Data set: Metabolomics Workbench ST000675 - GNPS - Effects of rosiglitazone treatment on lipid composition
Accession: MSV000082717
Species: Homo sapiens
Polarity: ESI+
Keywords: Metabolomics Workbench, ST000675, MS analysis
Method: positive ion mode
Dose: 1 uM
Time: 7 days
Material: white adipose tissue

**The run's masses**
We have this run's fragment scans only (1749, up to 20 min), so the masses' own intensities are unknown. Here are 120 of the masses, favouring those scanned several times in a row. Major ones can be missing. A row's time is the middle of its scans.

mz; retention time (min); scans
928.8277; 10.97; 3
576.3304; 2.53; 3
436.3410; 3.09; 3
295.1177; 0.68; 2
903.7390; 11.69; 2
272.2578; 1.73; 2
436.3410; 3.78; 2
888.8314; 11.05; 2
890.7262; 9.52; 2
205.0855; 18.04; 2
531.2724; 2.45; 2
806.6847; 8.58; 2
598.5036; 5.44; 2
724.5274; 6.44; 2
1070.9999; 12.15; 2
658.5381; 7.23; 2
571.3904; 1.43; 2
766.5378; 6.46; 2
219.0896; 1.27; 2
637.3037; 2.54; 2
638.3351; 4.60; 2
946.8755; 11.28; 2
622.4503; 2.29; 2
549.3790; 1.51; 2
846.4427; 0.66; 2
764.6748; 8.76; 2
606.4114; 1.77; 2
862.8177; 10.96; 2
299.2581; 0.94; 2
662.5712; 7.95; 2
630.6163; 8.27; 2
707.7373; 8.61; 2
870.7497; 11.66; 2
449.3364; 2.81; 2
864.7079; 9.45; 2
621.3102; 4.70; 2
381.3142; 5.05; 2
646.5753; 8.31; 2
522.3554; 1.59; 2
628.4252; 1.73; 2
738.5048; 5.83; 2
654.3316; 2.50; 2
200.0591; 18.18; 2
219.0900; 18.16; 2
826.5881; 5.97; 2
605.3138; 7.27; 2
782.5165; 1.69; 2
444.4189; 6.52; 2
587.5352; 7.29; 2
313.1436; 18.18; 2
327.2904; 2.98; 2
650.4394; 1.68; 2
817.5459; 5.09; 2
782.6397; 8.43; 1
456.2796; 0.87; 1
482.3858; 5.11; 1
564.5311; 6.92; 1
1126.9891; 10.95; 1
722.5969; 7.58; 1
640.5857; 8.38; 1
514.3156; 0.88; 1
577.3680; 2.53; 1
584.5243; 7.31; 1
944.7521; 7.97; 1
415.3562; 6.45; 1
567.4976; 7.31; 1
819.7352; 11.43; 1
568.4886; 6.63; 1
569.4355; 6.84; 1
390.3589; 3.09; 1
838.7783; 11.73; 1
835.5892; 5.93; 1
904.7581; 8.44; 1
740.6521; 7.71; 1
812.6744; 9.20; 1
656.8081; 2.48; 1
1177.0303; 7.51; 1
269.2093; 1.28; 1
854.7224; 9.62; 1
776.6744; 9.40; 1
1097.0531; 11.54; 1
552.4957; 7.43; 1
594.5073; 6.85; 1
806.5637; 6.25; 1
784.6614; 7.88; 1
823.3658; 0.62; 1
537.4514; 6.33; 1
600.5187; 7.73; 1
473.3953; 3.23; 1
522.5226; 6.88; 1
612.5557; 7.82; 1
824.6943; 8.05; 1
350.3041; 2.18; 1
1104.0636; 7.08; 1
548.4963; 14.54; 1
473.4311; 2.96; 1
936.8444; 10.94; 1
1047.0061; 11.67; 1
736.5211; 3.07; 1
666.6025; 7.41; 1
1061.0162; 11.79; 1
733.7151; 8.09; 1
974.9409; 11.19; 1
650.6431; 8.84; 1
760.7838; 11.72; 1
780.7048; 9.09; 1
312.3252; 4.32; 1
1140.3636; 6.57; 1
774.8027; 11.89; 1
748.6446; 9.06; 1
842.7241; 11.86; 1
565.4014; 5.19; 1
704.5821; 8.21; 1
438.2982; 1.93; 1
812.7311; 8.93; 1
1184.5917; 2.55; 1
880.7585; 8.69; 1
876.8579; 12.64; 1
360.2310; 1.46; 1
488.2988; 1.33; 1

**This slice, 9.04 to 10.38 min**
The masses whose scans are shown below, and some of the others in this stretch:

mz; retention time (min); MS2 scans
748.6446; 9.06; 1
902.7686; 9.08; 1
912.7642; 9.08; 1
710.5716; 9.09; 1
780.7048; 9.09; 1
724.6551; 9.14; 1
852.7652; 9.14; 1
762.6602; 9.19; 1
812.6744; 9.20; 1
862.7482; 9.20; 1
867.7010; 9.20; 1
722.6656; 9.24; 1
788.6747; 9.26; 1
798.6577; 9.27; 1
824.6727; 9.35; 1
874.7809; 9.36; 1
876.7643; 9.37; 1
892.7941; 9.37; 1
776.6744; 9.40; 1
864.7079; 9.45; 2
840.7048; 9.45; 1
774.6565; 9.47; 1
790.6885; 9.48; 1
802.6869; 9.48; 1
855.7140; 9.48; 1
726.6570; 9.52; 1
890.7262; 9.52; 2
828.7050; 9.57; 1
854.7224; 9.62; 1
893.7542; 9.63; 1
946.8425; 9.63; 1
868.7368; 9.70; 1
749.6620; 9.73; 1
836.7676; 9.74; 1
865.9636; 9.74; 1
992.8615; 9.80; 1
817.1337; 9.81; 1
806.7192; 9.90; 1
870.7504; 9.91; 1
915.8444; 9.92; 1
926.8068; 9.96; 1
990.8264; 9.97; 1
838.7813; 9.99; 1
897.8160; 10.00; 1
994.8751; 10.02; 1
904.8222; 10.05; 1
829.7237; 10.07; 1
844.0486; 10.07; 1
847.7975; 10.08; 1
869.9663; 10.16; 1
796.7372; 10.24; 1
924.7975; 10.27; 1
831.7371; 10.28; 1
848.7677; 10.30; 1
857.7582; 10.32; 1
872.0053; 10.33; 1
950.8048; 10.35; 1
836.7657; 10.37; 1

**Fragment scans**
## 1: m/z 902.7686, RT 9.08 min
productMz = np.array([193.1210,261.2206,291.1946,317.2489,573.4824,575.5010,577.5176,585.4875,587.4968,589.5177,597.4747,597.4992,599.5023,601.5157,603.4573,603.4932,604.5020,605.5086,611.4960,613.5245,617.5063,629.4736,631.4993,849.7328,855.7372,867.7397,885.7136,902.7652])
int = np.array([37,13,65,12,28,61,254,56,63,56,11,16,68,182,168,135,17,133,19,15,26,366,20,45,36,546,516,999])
Tentative composition C56H102NO7+. The selected precursor is its M+2 isotope peak.

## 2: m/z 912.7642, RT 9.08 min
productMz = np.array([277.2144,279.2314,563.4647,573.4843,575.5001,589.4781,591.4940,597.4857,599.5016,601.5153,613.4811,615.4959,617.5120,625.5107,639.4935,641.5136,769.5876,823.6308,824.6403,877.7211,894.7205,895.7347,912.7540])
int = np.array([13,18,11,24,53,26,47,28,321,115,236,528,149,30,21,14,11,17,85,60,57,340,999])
Tentative composition C57H102NO7+.
Annotated peaks:
- 912.7540 precursor
- 895.7347 C57H99O7+ (NH3 lost)
- 617.5120 C39H69O5+
- 615.4959 C39H67O5+
- 613.4811 C39H65O5+
- 601.5153 C39H69O4+
- 599.5016 C39H67O4+
- 597.4857 C39H65O4+
- 591.4940 C37H67O5+
- 575.5001 C37H67O4+
- 573.4843 C37H65O4+

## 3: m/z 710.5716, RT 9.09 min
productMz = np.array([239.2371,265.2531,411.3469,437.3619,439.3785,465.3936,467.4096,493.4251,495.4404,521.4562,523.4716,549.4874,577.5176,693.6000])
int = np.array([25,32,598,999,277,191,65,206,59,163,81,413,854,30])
Ranked ion formulas (unconfirmed): C45H76NO5+ 0.27.

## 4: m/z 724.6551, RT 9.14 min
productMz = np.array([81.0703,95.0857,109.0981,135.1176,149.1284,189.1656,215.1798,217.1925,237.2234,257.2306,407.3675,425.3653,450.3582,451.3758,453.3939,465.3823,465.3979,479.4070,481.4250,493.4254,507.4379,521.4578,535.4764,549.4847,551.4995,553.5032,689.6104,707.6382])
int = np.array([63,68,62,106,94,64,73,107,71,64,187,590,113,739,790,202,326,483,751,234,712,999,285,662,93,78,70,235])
Fragments with one fitting formula: 135.1176 C10H15+, 95.0857 C7H11+, 81.0703 C6H9+.

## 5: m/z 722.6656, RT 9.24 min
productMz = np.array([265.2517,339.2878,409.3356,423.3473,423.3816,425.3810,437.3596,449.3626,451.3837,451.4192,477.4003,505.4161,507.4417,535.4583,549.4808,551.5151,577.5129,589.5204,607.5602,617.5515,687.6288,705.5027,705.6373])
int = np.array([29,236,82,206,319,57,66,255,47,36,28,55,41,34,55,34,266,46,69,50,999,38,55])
DG 18:1_24:1, C45H84O5, [M+NH4]+; diacylglycerol by its class-specific fragments. Double-bond positions are not determined.
Annotated peaks:
- 705.6373 C45H85O5+ (NH3 lost)
- 687.6288 C45H83O4+ (H2O + NH3 lost)
- 507.4417 C32H59O4+
- 437.3596 C27H49O4+
- 423.3816 C27H51O3+
- 423.3473 C26H47O4+
- 339.2878 C21H39O3+

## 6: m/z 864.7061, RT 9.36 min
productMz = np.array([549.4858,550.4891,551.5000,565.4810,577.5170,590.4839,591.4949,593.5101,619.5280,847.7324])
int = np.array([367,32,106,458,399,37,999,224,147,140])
Tentative composition C55H94NO6+.
Annotated peaks:
- 619.5280 C39H71O5+
- 593.5101 C37H69O5+
- 591.4949 C37H67O5+
- 577.5170 C37H69O4+
- 565.4810 C35H65O5+
- 551.5000 C35H67O4+
- 549.4858 C35H65O4+

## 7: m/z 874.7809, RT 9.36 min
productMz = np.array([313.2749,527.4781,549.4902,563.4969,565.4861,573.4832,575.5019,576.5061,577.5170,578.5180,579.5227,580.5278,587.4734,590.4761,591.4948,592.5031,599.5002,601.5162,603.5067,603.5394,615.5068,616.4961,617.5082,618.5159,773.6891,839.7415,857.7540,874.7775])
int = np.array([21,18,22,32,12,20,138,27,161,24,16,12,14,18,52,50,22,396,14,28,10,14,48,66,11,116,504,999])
Precursor ion composition C55H104NO6+; no structure assigned.
Annotated peaks:
- 874.7775 precursor
- 857.7540 C55H101O6+ (NH3 lost)
- 601.5162 C39H69O4+
- 591.4948 C37H67O5+
- 577.5170 C37H69O4+
- 575.5019 C37H67O4+
- 549.4902 C35H65O4+
- 313.2749 C19H37O3+

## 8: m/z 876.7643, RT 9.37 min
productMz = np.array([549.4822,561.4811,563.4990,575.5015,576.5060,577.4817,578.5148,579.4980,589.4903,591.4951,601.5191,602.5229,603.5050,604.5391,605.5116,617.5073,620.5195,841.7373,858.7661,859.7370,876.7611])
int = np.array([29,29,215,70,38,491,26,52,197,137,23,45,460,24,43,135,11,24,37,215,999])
The ion is C54H102NO7+.
Annotated peaks:
- 876.7611 precursor
- 859.7370 C54H99O7+ (NH3 lost)
- 601.5191 C39H69O4+
- 591.4951 C37H67O5+
- 579.4980 C36H67O5+
- 578.5148 C36H68NO4+
- 577.4817 C36H65O5+
- 575.5015 C37H67O4+

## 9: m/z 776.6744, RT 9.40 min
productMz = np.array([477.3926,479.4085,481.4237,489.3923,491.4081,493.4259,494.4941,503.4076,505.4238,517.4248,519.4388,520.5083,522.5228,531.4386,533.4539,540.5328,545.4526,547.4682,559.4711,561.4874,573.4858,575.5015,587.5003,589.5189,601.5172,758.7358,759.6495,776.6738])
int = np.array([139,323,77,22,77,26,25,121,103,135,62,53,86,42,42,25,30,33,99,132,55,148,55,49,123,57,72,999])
The ion is C48H90NO6+. Class: Glycerolipids.
Annotated peaks:
- 776.6738 precursor
- 759.6495 C48H87O6+ (NH3 lost)
- 601.5172 C39H69O4+
- 589.5189 C38H69O4+
- 587.5003 C38H67O4+
- 575.5015 C37H67O4+
- 573.4858 C37H65O4+
- 561.4874 C36H65O4+
- 559.4711 C36H63O4+
- 547.4682 C35H63O4+
- 545.4526 C35H61O4+
- 540.5328 C34H70NO3+
- 533.4539 C34H61O4+
- 531.4386 C34H59O4+
- 522.5228 C34H68NO2+
- 520.5083 C34H66NO2+
- 519.4388 C33H59O4+
- 517.4248 C33H57O4+
- 505.4238 C32H57O4+
- 503.4076 C32H55O4+
- 494.4941 C32H64NO2+
- 493.4259 C31H57O4+
- 491.4081 C31H55O4+
- 489.3923 C31H53O4+
- 481.4237 C30H57O4+
- 479.4085 C30H55O4+
- 477.3926 C30H53O4+

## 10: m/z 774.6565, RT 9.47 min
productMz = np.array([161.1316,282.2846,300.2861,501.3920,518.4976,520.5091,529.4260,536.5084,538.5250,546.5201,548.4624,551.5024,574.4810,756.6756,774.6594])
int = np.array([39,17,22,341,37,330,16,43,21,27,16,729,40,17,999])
The ion is C48H88NO6+. Class: Glycerolipids.
Annotated peaks:
- 774.6594 precursor
- 574.4810 C36H64NO4+
- 551.5024 C35H67O4+
- 520.5091 C34H66NO2+
- 501.3920 C32H53O4+
- 161.1316 C12H17+

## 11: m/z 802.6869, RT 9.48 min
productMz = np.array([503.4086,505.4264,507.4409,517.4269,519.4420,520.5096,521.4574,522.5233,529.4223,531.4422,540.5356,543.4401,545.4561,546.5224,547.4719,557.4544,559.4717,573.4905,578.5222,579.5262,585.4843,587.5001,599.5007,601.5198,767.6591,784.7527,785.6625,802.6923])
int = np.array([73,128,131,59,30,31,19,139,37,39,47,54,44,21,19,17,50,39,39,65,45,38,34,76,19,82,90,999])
The ion is C50H92NO6+.
Annotated peaks:
- 802.6923 precursor
- 785.6625 C50H89O6+ (NH3 lost)
- 767.6591 C50H87O5+ (H2O + NH3 lost)
- 601.5198 C39H69O4+
- 599.5007 C39H67O4+
- 587.5001 C38H67O4+
- 585.4843 C38H65O4+
- 573.4905 C37H65O4+
- 559.4717 C36H63O4+
- 557.4544 C36H61O4+
- 547.4719 C35H63O4+
- 546.5224 C36H68NO2+
- 545.4561 C35H61O4+
- 543.4401 C35H59O4+
- 540.5356 C34H70NO3+
- 531.4422 C34H59O4+
- 529.4223 C34H57O4+
- 522.5233 C34H68NO2+
- 521.4574 C33H61O4+
- 520.5096 C34H66NO2+
- 519.4420 C33H59O4+
- 517.4269 C33H57O4+
- 507.4409 C32H59O4+
- 505.4264 C32H57O4+
- 503.4086 C32H55O4+

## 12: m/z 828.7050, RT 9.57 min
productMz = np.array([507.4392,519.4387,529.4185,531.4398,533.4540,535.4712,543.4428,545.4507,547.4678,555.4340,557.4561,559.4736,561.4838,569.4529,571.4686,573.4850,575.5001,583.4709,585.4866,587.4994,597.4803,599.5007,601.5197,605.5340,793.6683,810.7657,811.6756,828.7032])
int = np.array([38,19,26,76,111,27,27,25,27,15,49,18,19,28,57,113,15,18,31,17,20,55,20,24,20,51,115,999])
The ion is C52H94NO6+.
Annotated peaks:
- 828.7032 precursor
- 811.6756 C52H91O6+ (NH3 lost)
- 793.6683 C52H89O5+ (H2O + NH3 lost)
- 605.5340 C38H71NO4+•
- 601.5197 C39H69O4+
- 599.5007 C39H67O4+
- 587.4994 C38H67O4+
- 585.4866 C38H65O4+
- 583.4709 C38H63O4+
- 575.5001 C37H67O4+
- 573.4850 C37H65O4+
- 571.4686 C37H63O4+
- 569.4529 C37H61O4+
- 561.4838 C36H65O4+
- 559.4736 C36H63O4+
- 557.4561 C36H61O4+
- 543.4428 C35H59O4+
- 535.4712 C34H63O4+
- 533.4540 C34H61O4+
- 531.4398 C34H59O4+
- 519.4387 C33H59O4+
- 507.4392 C32H59O4+

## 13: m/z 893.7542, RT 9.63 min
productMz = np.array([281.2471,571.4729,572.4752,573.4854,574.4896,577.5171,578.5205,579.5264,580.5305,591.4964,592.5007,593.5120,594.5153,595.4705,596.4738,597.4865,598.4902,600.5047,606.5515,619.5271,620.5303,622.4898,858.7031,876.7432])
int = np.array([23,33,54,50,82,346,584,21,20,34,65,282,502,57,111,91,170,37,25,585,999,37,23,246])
Tentative composition C56H102NaO6+.
Annotated peaks:
- 598.4902 C37H67NaO4+•
- 596.4738 C37H65NaO4+•
- 595.4705 C37H64NaO4+

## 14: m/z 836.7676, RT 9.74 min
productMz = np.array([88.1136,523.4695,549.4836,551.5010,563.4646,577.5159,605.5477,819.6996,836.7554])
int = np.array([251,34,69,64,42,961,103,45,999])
The ion is C52H102NO6+. Class: Glycerolipids.
Annotated peaks:
- 605.5477 C39H73O4+
- 577.5159 C37H69O4+
- 551.5010 C35H67O4+
- 549.4836 C35H65O4+

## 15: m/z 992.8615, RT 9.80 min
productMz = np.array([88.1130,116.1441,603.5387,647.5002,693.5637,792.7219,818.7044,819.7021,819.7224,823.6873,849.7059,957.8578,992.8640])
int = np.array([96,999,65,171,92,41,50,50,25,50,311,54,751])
Fragments with one fitting formula: 116.1441 C7H18N+, 88.1130 C5H14N+.

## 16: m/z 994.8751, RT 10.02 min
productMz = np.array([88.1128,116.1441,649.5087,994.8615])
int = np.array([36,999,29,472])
Tentative composition C64H116NO6+.

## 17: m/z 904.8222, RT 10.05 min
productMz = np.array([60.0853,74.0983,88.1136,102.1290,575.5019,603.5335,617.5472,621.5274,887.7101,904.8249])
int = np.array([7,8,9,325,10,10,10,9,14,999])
The ion is C57H108NO6+. The selected precursor is its M+2 isotope peak.

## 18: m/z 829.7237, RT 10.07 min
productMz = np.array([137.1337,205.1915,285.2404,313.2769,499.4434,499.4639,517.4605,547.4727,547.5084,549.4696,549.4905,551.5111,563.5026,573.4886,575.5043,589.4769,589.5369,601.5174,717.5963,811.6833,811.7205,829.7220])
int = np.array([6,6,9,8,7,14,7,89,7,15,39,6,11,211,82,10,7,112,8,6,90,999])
Likely formula C53H96O6 ([M+H]+, ion C53H97O6+).
Annotated peaks:
- 829.7220 precursor
- 811.7205 C53H95O5+ (H2O lost)
- 601.5174 C39H69O4+
- 575.5043 C37H67O4+
- 573.4886 C37H65O4+
- 563.5026 C36H67O4+
- 549.4905 C35H65O4+
- 547.4727 C35H63O4+
- 285.2404 C17H33O3+

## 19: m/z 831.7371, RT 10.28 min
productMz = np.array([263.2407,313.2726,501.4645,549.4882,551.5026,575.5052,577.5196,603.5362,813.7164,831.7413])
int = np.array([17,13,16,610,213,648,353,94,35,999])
Likely formula C53H98O6 ([M+H]+, ion C53H99O6+). Class: Glycerolipids.
Annotated peaks:
- 831.7413 precursor
- 603.5362 C39H71O4+
- 577.5196 C37H69O4+
- 575.5052 C37H67O4+
- 551.5026 C35H67O4+
- 549.4882 C35H65O4+

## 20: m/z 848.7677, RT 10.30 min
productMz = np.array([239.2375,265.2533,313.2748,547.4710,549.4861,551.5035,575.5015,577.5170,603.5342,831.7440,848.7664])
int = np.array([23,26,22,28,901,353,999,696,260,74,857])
Appears at about the same time as scan 19, and together they fit one molecule, C53H98O6, as [M+H]+ there and [M+NH4]+ here. triacylglycerol; TG 50:2; C53H98O6; [M+NH4]+.
Annotated peaks:
- 848.7664 precursor
- 831.7440 C53H99O6+ (NH3 lost)
- 603.5342 C39H71O4+
- 577.5170 C37H69O4+
- 575.5015 C37H67O4+
- 551.5035 C35H67O4+
- 549.4861 C35H65O4+

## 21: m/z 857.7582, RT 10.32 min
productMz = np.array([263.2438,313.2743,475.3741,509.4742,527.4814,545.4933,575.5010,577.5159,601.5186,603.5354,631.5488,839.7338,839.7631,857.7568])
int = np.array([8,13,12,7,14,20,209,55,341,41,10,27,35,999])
Tentative composition C55H101O6+.
Annotated peaks:
- 857.7568 precursor
- 603.5354 C39H71O4+
- 601.5186 C39H69O4+
- 577.5159 C37H69O4+
- 575.5010 C37H67O4+
- 545.4933 C36H65O3+
- 527.4814 C36H63O2+

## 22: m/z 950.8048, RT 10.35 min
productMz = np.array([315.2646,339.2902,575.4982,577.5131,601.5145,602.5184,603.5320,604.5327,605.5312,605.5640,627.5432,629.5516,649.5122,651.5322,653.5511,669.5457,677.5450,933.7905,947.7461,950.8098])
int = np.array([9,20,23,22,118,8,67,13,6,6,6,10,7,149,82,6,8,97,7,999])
Likely formula C61H104O6 ([M+NH4]+, ion C61H108NO6+).
Annotated peaks:
- 950.8098 precursor
- 933.7905 C61H105O6+ (NH3 lost)
- 653.5511 C43H73O4+
- 651.5322 C43H71O4+
- 629.5516 C41H73O4+
- 605.5312 C42H69O2+
- 603.5320 C39H71O4+
- 601.5145 C39H69O4+
- 339.2902 C21H39O3+

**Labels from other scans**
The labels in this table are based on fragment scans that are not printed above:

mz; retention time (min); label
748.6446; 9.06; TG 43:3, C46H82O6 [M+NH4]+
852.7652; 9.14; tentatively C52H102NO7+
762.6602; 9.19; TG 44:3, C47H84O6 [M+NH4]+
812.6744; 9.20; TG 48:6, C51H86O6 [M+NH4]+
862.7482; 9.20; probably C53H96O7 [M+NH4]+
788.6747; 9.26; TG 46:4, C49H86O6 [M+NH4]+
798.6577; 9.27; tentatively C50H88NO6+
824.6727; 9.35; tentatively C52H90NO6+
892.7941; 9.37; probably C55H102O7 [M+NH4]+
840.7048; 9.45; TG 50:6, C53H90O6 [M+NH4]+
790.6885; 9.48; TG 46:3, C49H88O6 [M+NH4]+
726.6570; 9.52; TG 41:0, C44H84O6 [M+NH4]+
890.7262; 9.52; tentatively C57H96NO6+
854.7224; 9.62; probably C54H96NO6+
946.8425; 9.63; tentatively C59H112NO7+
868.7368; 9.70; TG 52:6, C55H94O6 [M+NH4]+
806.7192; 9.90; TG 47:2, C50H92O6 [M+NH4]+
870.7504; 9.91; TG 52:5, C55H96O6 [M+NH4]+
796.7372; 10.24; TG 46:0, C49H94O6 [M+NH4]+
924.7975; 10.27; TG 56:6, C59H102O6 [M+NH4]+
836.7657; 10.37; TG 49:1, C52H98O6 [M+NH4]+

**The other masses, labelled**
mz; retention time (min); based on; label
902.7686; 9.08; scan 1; perhaps an isotope peak of C56H102NO7+
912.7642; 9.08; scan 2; tentatively C57H102NO7+
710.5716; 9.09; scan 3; no label
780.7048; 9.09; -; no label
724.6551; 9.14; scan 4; no label
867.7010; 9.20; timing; probably [M+Na]+ of the molecule that gives 862.7482 (C53H96O7)
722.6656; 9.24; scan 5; DG 18:1_24:1, C45H84O5 [M+NH4]+
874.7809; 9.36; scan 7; C55H104NO6+
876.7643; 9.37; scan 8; C54H102NO7+
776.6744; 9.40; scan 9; C48H90NO6+
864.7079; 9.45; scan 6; tentatively C55H94NO6+
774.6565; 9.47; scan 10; C48H88NO6+
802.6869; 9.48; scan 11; C50H92NO6+
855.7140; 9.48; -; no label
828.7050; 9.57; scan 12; C52H94NO6+
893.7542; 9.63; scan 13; tentatively C56H102NaO6+
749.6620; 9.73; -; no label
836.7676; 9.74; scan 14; C52H102NO6+
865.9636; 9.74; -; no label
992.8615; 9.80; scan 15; no label
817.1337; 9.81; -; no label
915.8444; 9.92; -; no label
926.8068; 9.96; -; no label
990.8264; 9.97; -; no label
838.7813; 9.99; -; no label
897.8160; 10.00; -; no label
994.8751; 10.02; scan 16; tentatively C64H116NO6+
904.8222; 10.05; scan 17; perhaps an isotope peak of C57H108NO6+
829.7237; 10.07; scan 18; probably C53H96O6 [M+H]+
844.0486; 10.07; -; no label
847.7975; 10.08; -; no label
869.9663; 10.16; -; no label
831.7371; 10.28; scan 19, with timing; probably [M+H]+ of the molecule that gives 848.7677 (TG 50:2)
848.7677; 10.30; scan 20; TG 50:2, C53H98O6 [M+NH4]+
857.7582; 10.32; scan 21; tentatively C55H101O6+
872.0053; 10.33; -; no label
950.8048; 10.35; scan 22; probably C61H104O6 [M+NH4]+

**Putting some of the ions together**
- At 9.20 min, 2 masses probably come from one molecule, C53H96O7: 862.7482 [M+NH4]+ and 867.7010 [M+Na]+.
- At 10.30 min, 2 masses probably come from one molecule, TG 50:2 (C53H98O6): 848.7677 [M+NH4]+ and 831.7371 [M+H]+.